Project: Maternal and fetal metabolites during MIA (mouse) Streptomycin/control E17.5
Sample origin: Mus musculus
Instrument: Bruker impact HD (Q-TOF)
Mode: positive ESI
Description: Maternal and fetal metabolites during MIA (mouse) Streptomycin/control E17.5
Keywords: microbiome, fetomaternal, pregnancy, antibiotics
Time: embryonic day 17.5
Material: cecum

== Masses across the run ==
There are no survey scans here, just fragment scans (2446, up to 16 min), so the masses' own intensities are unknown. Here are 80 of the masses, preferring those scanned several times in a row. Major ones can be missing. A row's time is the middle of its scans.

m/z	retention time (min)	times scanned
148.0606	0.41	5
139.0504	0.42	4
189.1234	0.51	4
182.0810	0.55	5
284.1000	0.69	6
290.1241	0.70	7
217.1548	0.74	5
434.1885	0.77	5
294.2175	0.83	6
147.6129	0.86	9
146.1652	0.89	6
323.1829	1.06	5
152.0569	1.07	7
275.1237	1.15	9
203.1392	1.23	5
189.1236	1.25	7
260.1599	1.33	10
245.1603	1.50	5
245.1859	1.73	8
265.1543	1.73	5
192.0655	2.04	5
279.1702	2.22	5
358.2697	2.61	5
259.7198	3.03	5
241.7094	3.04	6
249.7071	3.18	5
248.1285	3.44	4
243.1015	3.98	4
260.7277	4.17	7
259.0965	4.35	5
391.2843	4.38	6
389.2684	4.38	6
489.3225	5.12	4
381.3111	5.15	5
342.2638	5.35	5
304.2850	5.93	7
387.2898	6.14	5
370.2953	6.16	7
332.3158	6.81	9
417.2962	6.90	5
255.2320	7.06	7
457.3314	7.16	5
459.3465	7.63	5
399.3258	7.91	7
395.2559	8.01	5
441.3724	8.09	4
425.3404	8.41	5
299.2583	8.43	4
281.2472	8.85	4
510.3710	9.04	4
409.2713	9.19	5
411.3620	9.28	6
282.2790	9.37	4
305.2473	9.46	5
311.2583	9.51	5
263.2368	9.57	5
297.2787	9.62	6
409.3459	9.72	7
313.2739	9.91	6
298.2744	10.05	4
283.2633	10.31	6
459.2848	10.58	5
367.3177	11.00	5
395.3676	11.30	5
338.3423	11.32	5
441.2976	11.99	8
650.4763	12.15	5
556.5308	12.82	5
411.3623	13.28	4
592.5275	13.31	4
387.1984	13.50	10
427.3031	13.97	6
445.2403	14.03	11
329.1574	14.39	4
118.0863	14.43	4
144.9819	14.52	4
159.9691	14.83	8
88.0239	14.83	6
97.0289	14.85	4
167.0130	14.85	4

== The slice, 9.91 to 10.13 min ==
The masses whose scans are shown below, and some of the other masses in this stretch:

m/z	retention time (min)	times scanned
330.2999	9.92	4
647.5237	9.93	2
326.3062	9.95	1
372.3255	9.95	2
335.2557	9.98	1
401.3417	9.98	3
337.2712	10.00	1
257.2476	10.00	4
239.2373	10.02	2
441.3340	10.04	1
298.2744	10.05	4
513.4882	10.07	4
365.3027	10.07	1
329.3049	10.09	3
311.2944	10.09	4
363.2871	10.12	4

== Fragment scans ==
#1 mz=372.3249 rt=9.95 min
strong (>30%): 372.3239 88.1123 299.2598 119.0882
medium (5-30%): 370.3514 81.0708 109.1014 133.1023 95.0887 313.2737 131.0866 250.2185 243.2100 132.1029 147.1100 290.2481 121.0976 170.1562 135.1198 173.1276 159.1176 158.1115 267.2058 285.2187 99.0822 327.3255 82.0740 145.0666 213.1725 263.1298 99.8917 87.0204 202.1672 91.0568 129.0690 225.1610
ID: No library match. No confident formula. Small ions: 121.0976 C4H13N2O2+, 109.1014 C8H13+, 88.1123 C5H14N+.

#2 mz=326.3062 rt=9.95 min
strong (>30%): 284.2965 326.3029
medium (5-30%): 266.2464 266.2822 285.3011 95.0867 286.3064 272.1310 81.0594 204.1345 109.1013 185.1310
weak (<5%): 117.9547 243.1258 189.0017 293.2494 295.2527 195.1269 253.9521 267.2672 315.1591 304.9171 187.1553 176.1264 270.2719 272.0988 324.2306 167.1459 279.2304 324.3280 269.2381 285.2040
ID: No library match. No confident formula. Mass differences fit C2H2O to 284.2965. Small ions: 109.1013 C8H13+.

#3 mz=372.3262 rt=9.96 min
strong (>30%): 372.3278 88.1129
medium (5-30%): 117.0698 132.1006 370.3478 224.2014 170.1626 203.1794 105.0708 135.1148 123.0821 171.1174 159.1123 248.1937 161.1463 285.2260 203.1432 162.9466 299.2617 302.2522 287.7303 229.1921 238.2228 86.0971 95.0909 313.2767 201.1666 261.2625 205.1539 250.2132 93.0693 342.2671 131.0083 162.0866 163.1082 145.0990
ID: Tentative composition C25H42NO+.

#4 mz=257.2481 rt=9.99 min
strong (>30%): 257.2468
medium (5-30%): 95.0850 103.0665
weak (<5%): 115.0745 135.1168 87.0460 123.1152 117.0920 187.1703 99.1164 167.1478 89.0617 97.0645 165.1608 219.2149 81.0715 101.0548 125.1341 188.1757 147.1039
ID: Ion formula C16H33O2+; adduct and structure open. This scan alone may not settle the call.

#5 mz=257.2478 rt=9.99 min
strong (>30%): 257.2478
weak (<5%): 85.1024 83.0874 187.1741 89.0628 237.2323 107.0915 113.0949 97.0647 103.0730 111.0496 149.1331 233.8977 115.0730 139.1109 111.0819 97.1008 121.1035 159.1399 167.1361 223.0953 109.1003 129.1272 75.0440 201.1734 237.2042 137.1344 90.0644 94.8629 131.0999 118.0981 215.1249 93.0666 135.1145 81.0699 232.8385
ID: Ion formula C16H33O2+; adduct and structure open. May be an in-source fragment.

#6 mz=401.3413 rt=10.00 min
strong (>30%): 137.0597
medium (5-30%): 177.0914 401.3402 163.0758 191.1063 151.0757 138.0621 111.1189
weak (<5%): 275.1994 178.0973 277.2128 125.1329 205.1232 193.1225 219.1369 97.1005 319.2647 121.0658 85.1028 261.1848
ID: Ion formula C27H45O2+; adduct and structure open. Class: Prenol lipids.
Peak assignments:
  m/z 137.0597 C8H9O2+
  m/z 151.0757 C9H11O2+
  m/z 163.0758 C10H11O2+
  m/z 177.0914 C11H13O2+
  m/z 191.1063 C12H15O2+
  m/z 401.3402 C27H45O2+ precursor

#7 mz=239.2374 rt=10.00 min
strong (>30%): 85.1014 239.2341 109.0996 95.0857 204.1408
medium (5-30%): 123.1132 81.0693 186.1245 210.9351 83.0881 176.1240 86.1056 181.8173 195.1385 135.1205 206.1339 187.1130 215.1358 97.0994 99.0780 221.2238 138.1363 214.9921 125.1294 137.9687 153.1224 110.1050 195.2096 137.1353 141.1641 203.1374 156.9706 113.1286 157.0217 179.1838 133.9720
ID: Tentative composition C16H31O+. Some main peaks are unassigned, so the spectrum may be mixed.

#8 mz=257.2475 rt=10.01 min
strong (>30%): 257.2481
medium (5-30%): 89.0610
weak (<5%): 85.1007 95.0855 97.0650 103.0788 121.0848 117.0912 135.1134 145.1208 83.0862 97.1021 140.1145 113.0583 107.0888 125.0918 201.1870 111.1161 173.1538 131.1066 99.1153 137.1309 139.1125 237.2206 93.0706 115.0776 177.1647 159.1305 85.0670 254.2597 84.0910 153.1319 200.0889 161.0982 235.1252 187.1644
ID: Ion formula C16H33O2+; adduct and structure open. May be an in-source fragment.

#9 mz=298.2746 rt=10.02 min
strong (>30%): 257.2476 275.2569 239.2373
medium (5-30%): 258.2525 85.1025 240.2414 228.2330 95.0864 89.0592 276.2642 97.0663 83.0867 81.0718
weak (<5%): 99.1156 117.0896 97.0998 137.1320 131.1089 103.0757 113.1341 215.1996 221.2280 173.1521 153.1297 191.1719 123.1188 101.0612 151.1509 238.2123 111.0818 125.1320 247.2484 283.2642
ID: Tentative composition C18H36NO2+. This scan alone may not settle the call.
Peak assignments:
  m/z 95.0864 C7H11+
  m/z 228.2330 C14H30NO+ loss of C4H6O
  m/z 239.2373 C16H31O+ loss of C2H5NO
  m/z 257.2476 C16H33O2+ loss of C2H3N

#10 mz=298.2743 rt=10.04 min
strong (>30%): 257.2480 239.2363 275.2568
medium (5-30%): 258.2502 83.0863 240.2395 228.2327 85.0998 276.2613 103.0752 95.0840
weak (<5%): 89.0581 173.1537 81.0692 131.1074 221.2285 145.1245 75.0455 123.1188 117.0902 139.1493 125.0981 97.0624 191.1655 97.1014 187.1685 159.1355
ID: Ion formula C18H36NO2+; adduct and structure open.
Peak assignments:
  m/z 83.0863 C6H11+
  m/z 103.0752 C5H11O2+
  m/z 228.2327 C14H30NO+ loss of C4H6O
  m/z 239.2363 C16H31O+ loss of C2H5NO
  m/z 257.2480 C16H33O2+ loss of C2H3N

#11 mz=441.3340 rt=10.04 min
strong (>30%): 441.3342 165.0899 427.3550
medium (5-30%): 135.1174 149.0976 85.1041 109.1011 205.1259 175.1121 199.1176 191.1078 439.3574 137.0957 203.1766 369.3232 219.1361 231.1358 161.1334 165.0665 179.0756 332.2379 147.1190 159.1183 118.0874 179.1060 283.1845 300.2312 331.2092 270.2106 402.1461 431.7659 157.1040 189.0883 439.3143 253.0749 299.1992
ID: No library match. No confident formula. Small ions: 135.1174 C10H15+, 109.1011 C8H13+.

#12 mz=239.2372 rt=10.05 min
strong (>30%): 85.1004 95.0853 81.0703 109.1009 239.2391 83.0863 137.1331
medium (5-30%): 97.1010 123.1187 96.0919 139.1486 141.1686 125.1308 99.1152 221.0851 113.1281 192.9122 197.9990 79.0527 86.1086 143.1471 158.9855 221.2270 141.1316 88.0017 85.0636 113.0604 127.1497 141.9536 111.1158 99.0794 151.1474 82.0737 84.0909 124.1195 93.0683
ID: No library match. No confident formula. Small ions: 139.1486 C10H19+, 137.1331 C10H17+, 109.1009 C8H13+, 97.1010 C7H13+, 95.0853 C7H11+, 81.0703 C6H9+.

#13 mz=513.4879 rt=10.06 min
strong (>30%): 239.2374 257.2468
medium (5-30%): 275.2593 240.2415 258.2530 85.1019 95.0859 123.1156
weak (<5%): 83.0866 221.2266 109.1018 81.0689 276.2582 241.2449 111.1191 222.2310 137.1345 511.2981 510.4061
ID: Ion formula C32H65O4+; adduct and structure open.
Peak assignments:
  m/z 85.1019 C6H13+
  m/z 95.0859 C7H11+
  m/z 109.1018 C8H13+
  m/z 221.2266 C16H29+
  m/z 239.2374 C16H31O+
  m/z 257.2468 C16H33O2+
  m/z 275.2593 C16H35O3+

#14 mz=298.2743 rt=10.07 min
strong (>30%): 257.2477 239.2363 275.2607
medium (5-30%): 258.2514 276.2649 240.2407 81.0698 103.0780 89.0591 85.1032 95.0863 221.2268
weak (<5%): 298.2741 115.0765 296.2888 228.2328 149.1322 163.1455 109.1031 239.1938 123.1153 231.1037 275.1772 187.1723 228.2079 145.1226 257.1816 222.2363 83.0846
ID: Ion formula C18H36NO2+; adduct and structure open.
Peak assignments:
  m/z 81.0698 C6H9+
  m/z 95.0863 C7H11+
  m/z 221.2268 C16H29+ loss of C2H7NO2
  m/z 239.2363 C16H31O+ loss of C2H5NO
  m/z 257.2477 C16H33O2+ loss of C2H3N
  m/z 298.2741 C18H36NO2+ precursor

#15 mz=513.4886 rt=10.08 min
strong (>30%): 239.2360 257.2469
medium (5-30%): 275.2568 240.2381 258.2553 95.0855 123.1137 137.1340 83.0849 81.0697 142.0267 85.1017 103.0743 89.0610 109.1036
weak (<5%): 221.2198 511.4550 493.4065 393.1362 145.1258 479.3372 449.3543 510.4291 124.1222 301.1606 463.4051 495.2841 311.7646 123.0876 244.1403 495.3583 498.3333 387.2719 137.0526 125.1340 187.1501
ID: Ion formula C32H65O4+; adduct and structure open. This scan alone may not settle the call.

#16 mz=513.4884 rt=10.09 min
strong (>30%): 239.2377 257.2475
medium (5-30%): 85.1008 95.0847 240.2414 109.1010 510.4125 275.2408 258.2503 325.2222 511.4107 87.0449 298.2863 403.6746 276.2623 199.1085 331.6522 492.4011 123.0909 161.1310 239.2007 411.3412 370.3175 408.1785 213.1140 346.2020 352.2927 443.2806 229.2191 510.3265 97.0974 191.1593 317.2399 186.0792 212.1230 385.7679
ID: Tentative composition C32H65O4+.
Peak assignments:
  m/z 85.1008 C6H13+
  m/z 87.0449 C4H7O2+
  m/z 95.0847 C7H11+
  m/z 109.1010 C8H13+
  m/z 239.2007 C15H27O2+
  m/z 239.2377 C16H31O+
  m/z 257.2475 C16H33O2+

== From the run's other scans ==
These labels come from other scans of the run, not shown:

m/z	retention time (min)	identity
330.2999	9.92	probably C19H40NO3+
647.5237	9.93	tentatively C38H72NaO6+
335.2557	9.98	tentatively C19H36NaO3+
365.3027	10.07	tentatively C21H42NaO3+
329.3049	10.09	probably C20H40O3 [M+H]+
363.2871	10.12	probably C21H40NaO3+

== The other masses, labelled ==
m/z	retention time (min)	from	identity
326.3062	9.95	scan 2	unlabelled
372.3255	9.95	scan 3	tentatively C25H42NO+
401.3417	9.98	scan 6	C27H45O2+
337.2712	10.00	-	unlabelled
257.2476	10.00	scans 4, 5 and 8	probably C16H33O2+
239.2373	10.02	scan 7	tentatively C16H31O+ (the spectrum may be mixed)
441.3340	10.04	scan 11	unlabelled
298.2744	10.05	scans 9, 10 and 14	tentatively C18H36NO2+
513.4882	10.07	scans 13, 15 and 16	C32H65O4+
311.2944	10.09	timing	probably [M+H-H2O]+ of the molecule that gives 329.3049 (C20H40O3)

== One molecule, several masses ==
- At 10.09 min, 2 masses probably come from one molecule, C20H40O3: 329.3049 [M+H]+ and 311.2944 [M+H-H2O]+.